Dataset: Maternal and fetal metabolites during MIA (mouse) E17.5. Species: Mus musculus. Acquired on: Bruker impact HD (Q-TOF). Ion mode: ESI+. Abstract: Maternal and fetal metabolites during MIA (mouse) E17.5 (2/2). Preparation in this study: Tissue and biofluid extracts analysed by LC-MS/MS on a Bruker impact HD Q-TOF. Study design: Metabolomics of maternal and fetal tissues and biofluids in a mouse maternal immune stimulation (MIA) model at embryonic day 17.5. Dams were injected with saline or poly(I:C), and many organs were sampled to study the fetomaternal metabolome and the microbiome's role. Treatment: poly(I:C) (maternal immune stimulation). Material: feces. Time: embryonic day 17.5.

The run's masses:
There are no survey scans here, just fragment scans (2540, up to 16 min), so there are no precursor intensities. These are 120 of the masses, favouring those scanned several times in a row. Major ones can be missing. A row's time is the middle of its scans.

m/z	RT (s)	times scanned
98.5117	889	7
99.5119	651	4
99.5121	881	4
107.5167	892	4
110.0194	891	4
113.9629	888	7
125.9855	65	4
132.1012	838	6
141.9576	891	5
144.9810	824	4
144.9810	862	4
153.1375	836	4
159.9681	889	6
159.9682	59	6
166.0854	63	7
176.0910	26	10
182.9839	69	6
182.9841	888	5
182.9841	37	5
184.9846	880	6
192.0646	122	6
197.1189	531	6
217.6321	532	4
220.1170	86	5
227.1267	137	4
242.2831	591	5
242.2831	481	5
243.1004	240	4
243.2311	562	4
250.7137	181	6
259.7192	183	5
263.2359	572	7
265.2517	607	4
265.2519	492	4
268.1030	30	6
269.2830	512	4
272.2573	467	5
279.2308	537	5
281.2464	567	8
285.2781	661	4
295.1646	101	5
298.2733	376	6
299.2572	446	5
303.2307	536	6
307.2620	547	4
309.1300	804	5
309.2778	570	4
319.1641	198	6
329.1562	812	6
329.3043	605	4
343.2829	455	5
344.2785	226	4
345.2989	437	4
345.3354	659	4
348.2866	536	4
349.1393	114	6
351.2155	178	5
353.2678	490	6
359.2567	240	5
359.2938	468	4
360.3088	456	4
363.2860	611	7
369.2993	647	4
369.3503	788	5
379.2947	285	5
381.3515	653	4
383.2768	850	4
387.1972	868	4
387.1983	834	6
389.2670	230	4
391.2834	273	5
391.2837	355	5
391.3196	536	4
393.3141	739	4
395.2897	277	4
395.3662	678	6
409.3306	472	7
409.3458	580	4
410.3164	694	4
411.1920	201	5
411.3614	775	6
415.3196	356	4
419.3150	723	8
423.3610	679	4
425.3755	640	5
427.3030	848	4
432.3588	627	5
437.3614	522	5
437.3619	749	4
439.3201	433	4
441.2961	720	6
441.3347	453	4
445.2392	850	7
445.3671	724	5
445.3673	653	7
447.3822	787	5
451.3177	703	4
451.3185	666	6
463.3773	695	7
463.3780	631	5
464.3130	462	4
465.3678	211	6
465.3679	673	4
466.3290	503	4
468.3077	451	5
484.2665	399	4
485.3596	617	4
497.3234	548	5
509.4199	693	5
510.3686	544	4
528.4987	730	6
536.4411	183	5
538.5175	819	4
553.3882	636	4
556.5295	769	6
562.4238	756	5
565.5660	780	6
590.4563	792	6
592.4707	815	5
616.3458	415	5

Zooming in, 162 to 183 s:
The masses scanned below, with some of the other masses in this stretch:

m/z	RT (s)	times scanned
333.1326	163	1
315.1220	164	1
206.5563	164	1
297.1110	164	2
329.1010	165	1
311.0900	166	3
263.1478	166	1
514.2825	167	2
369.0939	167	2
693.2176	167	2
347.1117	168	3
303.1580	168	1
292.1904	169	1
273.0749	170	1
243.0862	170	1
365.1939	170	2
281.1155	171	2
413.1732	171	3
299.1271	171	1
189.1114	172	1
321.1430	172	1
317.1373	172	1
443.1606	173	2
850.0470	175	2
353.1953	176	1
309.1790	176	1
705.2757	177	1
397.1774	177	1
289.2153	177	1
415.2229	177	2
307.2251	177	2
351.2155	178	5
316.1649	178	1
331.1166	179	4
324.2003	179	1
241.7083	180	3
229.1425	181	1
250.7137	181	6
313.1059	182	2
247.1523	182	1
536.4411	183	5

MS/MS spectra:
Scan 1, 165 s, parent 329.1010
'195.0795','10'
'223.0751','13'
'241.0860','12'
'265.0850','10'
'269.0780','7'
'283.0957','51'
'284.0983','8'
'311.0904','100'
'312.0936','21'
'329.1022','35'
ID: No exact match. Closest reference: 4-Hydroxyphenyllactic acid, CC(O)(C(=O)O)c1ccc(O)cc1 ([M+H]+ 183.0652), shifted by +146.0368 (+C9H6O2). (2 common, 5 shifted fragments) Formula C18H16O6, [M+H]+. The formula is firmer than the structure.
Peak formulas, by exact mass:
  m/z 265.0850 C17H13O3+ (CH2O2 + H2O lost)
  m/z 269.0780 C16H13O4+ (C2H4O2 lost)
  m/z 283.0957 C17H15O4+ (CH2O2 lost)
  m/z 311.0904 C18H15O5+ (H2O lost)
  m/z 329.1022 precursor

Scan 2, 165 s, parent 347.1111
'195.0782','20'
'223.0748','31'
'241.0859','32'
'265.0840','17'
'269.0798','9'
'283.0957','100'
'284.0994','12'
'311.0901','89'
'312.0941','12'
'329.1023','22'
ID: The ion is C18H19O7+. (p = 1.00).
Peak formulas, by exact mass:
  m/z 195.0782 C14H11O+
  m/z 223.0748 C15H11O2+
  m/z 241.0859 C15H13O3+
  m/z 265.0840 C17H13O3+
  m/z 269.0798 C16H13O4+ (C2H6O3 lost)
  m/z 283.0957 C17H15O4+ (CH2O2 + H2O lost)
  m/z 311.0901 C18H15O5+ (2 H2O lost)
  m/z 329.1023 C18H17O6+ (H2O lost)

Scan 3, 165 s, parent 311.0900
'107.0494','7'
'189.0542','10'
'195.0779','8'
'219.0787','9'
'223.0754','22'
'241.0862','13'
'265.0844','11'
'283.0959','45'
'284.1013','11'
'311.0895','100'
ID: Elutes with scan 1, and together they fit one molecule, C18H16O6, as [M+H]+ there and [M+H-H2O]+ here. So this ion is probably C18H15O5+.
Peak formulas, by exact mass:
  m/z 107.0494 C7H7O+
  m/z 189.0542 C11H9O3+
  m/z 219.0787 C16H11O+ (C2H4O4 lost)
  m/z 223.0754 C15H11O2+ (C3H4O3 lost)
  m/z 241.0862 C15H13O3+ (C3H2O2 lost)
  m/z 265.0844 C17H13O3+ (CH2O2 lost)
  m/z 283.0959 C17H15O4+ (CO lost)
  m/z 311.0895 precursor

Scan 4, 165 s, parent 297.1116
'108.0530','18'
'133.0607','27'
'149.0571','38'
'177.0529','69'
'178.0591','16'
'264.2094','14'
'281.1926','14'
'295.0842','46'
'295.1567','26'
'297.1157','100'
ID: The ion at 149.0571 would be the monomer if this is a proton-bound dimer.

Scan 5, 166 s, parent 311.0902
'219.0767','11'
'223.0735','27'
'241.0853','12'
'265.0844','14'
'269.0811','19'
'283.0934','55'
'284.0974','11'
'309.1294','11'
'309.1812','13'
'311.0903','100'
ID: Elutes with scan 1, and the two masses fit one molecule, C18H16O6, as [M+H]+ there and [M+H-H2O]+ here. The ion is then C18H15O5+.
Peak formulas, by exact mass:
  m/z 223.0735 C15H11O2+ (C3H4O3 lost)
  m/z 241.0853 C15H13O3+ (C3H2O2 lost)
  m/z 265.0844 C17H13O3+ (CH2O2 lost)
  m/z 269.0811 C16H13O4+ (C2H2O lost)
  m/z 283.0934 C17H15O4+ (CO lost)
  m/z 311.0903 precursor

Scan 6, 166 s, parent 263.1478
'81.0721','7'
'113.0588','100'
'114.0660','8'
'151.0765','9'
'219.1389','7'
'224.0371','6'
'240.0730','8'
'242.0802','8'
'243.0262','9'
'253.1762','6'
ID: Unassigned.

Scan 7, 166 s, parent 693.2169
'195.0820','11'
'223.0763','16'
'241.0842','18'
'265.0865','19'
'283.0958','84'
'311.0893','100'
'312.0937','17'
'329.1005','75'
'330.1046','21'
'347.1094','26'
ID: Best ion formula, uncertain: C36H37O14+. This ion alone may not settle the call. (p = 0.76).
Peak formulas, by exact mass:
  m/z 241.0842 C15H13O3+
  m/z 283.0958 C17H15O4+
  m/z 311.0893 C18H15O5+
  m/z 329.1005 C18H17O6+
  m/z 347.1094 C18H19O7+

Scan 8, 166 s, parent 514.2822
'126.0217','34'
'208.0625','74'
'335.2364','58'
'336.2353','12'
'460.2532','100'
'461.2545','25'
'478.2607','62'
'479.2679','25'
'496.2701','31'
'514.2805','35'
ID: C26H44NO7S+; most likely C26H43NO7S as [M+H]+. No structure assigned. (p = 0.84). Likely class: Steroids and steroid derivatives.
Peak formulas, by exact mass:
  m/z 126.0217 C2H8NO3S+
  m/z 208.0625 C7H14NO4S+
  m/z 478.2607 C26H40NO5S+ (2 H2O lost)
  m/z 479.2679 C26H41NO5S+•
  m/z 496.2701 C26H42NO6S+ (H2O lost)

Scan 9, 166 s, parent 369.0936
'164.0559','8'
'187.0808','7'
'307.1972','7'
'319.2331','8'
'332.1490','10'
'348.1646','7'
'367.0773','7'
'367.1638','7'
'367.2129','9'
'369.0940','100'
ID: The ion is C18H18NaO7+. This ion alone may not settle the call.

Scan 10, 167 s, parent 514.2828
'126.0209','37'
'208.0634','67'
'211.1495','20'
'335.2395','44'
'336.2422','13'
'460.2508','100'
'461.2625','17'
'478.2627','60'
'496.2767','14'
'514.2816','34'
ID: C26H44NO7S+; most likely C26H43NO7S as [M+H]+. No structure assigned. (p = 0.84). Likely class: Steroids and steroid derivatives.
Ranked candidates for C26H43NO7S [M+H]+:
  7-oxo-taurodeoxycholate, CC(CCC(=O)NCCS(=O)(=O)O)C1CCC2C3C(=O)CC4CC(O)CCC4(C)C3CC(O)C12C 0.26
  CC(CCC(=O)NCCS(=O)(=O)O)C1C(O)CC2C3C(O)CC4CC(=O)CCC4(C)C3CCC21C (in silico) 0.12
  other 0.62
Peak formulas, by exact mass:
  m/z 126.0209 C2H8NO3S+
  m/z 208.0634 C7H14NO4S+
  m/z 211.1495 C13H23S+
  m/z 460.2508 C26H38NO4S+ (3 H2O lost)
  m/z 478.2627 C26H40NO5S+ (2 H2O lost)
  m/z 514.2816 precursor

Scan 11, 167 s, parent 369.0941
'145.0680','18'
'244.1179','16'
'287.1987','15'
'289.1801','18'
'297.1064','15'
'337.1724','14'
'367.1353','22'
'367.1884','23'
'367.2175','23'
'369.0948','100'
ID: The ion is C18H18NaO7+. This ion alone may not settle the call. Some main peaks are unassigned, so the spectrum may be mixed.

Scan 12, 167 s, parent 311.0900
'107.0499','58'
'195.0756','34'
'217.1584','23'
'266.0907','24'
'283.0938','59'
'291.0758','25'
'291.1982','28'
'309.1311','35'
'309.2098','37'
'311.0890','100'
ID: Appears at about the same time as scan 1, and together they fit one molecule, C18H16O6, as [M+H]+ there and [M+H-H2O]+ here. So this ion is probably C18H15O5+.

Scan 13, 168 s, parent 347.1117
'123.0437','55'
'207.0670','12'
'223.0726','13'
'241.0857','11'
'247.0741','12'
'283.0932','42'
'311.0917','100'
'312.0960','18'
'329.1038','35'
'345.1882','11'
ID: C18H19O7+; most likely C18H18O7 as [M+H]+. No structure assigned. (p = 0.73).
Peak formulas, by exact mass:
  m/z 123.0437 C7H7O2+
  m/z 223.0726 C15H11O2+
  m/z 241.0857 C15H13O3+
  m/z 247.0741 C17H11O2+
  m/z 283.0932 C17H15O4+ (CH2O2 + H2O lost)
  m/z 311.0917 C18H15O5+ (2 H2O lost)

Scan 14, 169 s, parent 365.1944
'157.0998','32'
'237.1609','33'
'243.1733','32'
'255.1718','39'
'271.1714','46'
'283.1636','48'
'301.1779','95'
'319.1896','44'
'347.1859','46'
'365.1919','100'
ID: C20H29O6+; most likely C20H28O6 as [M+H]+. No structure assigned.

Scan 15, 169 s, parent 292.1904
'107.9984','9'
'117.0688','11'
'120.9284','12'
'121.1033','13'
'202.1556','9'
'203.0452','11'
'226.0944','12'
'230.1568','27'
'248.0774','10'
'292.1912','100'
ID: Best ion formula, uncertain: C17H26NO3+.

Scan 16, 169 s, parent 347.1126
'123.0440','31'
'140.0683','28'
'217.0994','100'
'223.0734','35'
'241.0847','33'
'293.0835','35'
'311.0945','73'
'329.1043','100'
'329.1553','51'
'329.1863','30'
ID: The ion is C18H19O7+. This scan alone may not settle the call.

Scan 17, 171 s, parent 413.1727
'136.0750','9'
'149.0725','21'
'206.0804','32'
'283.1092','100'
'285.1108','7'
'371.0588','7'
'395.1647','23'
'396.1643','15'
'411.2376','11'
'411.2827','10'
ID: C19H29N2O6S+; most likely C19H28N2O6S as [M+H]+. No structure assigned. (p = 0.93).
Ranked candidates for C19H28N2O6S [M+H]+:
  CC(C)(CO)C(O)C(=O)NCCC(=O)NCCSC(=O)Cc1ccc(O)cc1 (in silico) 0.19
  other 0.81
Peak formulas, by exact mass:
  m/z 136.0750 C8H10NO+
  m/z 149.0725 C5H13N2OS+
  m/z 206.0804 C11H12NO3+
  m/z 283.1092 C13H19N2O3S+

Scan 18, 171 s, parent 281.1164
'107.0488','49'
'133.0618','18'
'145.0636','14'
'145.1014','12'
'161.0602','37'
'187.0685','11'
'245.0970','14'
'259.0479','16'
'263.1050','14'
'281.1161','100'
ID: The ion is C18H17O3+.

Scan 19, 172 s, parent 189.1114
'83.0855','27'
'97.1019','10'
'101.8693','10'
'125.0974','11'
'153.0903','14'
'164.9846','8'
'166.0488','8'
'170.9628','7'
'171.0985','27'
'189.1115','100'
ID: The ion is C9H17O4+.

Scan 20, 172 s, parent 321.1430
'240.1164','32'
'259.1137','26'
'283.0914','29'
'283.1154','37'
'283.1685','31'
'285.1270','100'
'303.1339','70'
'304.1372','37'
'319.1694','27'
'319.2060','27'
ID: Best ion formula, uncertain: C16H21N2O5+. Some main peaks are unassigned, so the spectrum may be mixed.

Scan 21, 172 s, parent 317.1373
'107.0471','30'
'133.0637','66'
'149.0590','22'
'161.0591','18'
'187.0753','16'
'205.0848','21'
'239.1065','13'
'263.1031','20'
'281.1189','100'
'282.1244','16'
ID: C18H21O5+; most likely C18H20O5 as [M+H]+. No structure assigned.

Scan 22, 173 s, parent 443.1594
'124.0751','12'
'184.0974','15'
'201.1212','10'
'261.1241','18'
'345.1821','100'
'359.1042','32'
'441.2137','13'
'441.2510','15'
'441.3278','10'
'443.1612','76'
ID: Mass differences fit H3PO4 to 345.1821.

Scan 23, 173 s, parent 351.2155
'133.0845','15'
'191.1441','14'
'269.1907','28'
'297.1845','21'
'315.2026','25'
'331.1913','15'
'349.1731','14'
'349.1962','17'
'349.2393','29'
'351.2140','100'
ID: Mass differences fit 3 H2O to 297.1845.

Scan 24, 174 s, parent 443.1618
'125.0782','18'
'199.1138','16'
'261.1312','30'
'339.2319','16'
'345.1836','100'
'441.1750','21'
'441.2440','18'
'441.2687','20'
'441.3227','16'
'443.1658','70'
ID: Mass differences fit H3PO4 to 345.1836.

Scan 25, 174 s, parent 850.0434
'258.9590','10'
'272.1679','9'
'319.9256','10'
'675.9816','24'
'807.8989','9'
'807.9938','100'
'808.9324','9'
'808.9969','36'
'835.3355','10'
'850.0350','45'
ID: Mass differences fit C3H6 to 807.9938.

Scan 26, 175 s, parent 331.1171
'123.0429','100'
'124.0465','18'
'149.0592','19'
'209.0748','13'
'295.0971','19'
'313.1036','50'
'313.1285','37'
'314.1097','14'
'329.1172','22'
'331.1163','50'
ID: C18H19O6+; most likely C18H18O6 as [M+H]+. No structure assigned. (p = 0.81).
Ranked candidates for C18H18O6 [M+H]+:
  COc1cc(O)c2c(c1C)OCC(Cc1ccc(O)c(O)c1)C2=O 0.07
  3,4-bis[(3,4-dihydroxyphenyl)methyl]oxolan-2-one, O=C1OCC(Cc2ccc(O)c(O)c2)C1Cc1ccc(O)c(O)c1 0.07
  other 0.86
Peak formulas, by exact mass:
  m/z 123.0429 C7H7O2+
  m/z 149.0592 C9H9O2+
  m/z 313.1036 C18H17O5+ (H2O lost)
  m/z 331.1163 precursor

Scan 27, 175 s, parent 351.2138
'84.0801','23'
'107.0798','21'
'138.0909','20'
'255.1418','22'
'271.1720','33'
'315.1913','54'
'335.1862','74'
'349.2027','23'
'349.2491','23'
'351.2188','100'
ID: Mass differences fit 2 H2O to 315.1913. Low-mass fragments fit 107.0798 C3H11N2O2+, 84.0801 C5H10N+. Commonly read as 84.0801 (lysine or pipecolate immonium), though other structures fit.

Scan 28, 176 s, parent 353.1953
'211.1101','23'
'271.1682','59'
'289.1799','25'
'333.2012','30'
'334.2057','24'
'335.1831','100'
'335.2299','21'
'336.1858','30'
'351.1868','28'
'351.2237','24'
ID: Mass differences fit H2O to 335.1831, CH2O2 + H2O to 289.1799.

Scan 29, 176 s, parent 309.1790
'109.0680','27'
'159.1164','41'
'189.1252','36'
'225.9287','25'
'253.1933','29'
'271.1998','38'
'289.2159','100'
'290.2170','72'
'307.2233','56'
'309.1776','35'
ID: Low-mass fragments fit 159.1164 C12H15+.

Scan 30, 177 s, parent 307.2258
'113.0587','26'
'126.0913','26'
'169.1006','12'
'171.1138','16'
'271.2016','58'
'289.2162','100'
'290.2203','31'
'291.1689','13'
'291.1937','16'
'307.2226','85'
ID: C19H31O3+; most likely C19H30O3 as [M+H]+. No structure assigned.

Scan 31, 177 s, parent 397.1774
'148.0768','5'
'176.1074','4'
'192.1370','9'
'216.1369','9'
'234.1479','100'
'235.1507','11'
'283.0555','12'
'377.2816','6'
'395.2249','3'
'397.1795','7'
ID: Best ion formula, uncertain: C19H29N2O5S+. (p = 0.81). Likely class: Carboxylic acids and derivatives.
Peak formulas, by exact mass:
  m/z 192.1370 C12H18NO+
  m/z 216.1369 C14H18NO+
  m/z 234.1479 C14H20NO2+
  m/z 397.1795 precursor

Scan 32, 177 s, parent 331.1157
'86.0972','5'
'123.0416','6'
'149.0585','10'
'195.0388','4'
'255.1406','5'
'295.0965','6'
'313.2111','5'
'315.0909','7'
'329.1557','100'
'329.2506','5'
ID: The ion is C18H19O6+. This scan alone may not settle the call. Some main peaks are unassigned, so the spectrum may be mixed.

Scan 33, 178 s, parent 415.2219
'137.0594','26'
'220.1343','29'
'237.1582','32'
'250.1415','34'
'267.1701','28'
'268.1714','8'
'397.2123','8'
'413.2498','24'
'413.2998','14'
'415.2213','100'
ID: C23H31N2O5+; most likely C23H30N2O5 as [M+H]+. No structure assigned. (p = 0.77).
Peak formulas, by exact mass:
  m/z 137.0594 C8H9O2+
  m/z 237.1582 C13H21N2O2+
  m/z 250.1415 C14H20NO3+
  m/z 267.1701 C14H23N2O3+
  m/z 397.2123 C23H29N2O4+ (H2O lost)
  m/z 415.2213 precursor

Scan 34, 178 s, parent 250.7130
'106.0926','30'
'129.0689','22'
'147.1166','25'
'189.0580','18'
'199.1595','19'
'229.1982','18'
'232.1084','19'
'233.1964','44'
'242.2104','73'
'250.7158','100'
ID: Unknown.

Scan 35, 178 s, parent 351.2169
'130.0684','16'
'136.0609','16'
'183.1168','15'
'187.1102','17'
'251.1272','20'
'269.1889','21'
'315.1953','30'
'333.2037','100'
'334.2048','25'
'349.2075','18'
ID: C20H31O5+; most likely C20H30O5 as [M+H]+. No structure assigned. (p = 0.71).
Peak formulas, by exact mass:
  m/z 183.1168 C14H15+
  m/z 187.1102 C13H15O+
  m/z 251.1272 C14H19O4+
  m/z 269.1889 C19H25O+
  m/z 315.1953 C20H27O3+ (2 H2O lost)
  m/z 333.2037 C20H29O4+ (H2O lost)

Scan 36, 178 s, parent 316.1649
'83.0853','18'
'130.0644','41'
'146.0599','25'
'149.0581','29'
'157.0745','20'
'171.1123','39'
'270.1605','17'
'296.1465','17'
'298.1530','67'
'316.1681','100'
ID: Tentative formulas, best first: C17H22N3O3+ 0.89. The first would be C17H21N3O3 as [M+H]+. If C17H22N3O3+: fragment formulas: 298.1530 C17H20N3O2+, 171.1123 C8H15N2O2+, 157.0745 C10H9N2+, 149.0581 C9H9O2+, 146.0599 C9H8NO+, 130.0644 C9H8N+, 83.0853 C6H11+. Mass differences fit H2O to 298.1530.

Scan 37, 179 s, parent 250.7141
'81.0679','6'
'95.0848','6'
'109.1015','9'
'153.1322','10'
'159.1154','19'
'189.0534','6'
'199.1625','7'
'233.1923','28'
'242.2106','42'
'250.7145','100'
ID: No confident match or formula.

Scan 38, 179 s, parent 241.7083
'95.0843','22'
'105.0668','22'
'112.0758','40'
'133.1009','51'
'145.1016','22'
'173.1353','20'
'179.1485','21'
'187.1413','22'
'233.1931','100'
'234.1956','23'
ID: Unknown.

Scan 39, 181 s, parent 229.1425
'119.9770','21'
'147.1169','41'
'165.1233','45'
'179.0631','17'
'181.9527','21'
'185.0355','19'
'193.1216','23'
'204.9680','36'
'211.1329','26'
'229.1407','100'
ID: Mass differences fit 2 H2O to 193.1216.

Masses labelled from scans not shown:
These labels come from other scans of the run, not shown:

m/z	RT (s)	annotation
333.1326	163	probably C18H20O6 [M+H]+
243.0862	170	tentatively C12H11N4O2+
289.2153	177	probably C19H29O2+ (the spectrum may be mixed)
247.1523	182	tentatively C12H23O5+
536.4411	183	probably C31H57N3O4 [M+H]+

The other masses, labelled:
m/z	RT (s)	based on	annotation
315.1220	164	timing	probably [M+H-H2O]+ of the molecule that gives 333.1326 (C18H20O6)
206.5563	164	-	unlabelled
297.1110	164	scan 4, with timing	probably [M+H-2H2O]+ of the molecule that gives 333.1326 (C18H20O6)
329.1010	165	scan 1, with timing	probably [M+H-H2O]+ of the molecule that gives 347.1117 (C18H18O7)
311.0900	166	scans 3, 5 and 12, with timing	probably [M+H-2H2O]+ of the molecule that gives 347.1117 (C18H18O7)
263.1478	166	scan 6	unlabelled
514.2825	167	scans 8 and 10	probably C26H43NO7S [M+H]+
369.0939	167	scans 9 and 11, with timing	probably [M+Na]+ of the molecule that gives 347.1117 (C18H18O7)
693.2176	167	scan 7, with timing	probably [2M+H]+ of the molecule that gives 347.1117 (C18H18O7)
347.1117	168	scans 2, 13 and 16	probably C18H18O7 [M+H]+
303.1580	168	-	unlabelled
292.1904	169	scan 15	tentatively C17H26NO3+
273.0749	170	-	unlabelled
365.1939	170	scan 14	probably C20H28O6 [M+H]+
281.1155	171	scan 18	probably C18H17O3+
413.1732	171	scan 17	probably C19H28N2O6S [M+H]+
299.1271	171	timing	probably [M+H-H2O]+ of the molecule that gives 317.1373 (C18H20O5)
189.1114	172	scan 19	probably C9H17O4+
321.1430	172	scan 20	tentatively C16H21N2O5+ (the spectrum may be mixed)
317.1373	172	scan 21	probably C18H20O5 [M+H]+
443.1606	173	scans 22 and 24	unlabelled
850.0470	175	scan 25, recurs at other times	unlabelled (perhaps background, or a peak's tail)
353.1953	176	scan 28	unlabelled
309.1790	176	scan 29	unlabelled
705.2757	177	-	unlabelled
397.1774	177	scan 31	tentatively C19H29N2O5S+
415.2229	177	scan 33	probably C23H30N2O5 [M+H]+
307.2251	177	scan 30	probably C19H30O3 [M+H]+
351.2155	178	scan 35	probably C20H30O5 [M+H]+
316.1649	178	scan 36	unlabelled
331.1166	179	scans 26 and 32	probably C18H18O6 [M+H]+
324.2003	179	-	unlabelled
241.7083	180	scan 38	unlabelled
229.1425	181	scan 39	unlabelled
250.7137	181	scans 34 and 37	unlabelled
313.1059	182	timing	probably [M+H-H2O]+ of the molecule that gives 331.1166 (C18H18O6)

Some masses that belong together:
- At 163 s, 3 masses probably come from one molecule, C18H20O6: 333.1326 [M+H]+, 315.1220 [M+H-H2O]+ and 297.1110 [M+H-2H2O]+.
- At 168 s, 5 masses probably come from one molecule, C18H18O7: 347.1117 [M+H]+, 369.0939 [M+Na]+, 329.1010 [M+H-H2O]+, 311.0900 [M+H-2H2O]+ and 693.2176 [2M+H]+.
- At 172 s, 2 masses probably come from one molecule, C18H20O5: 317.1373 [M+H]+ and 299.1271 [M+H-H2O]+.
- At 179 s, 2 masses probably come from one molecule, C18H18O6: 331.1166 [M+H]+ and 313.1059 [M+H-H2O]+.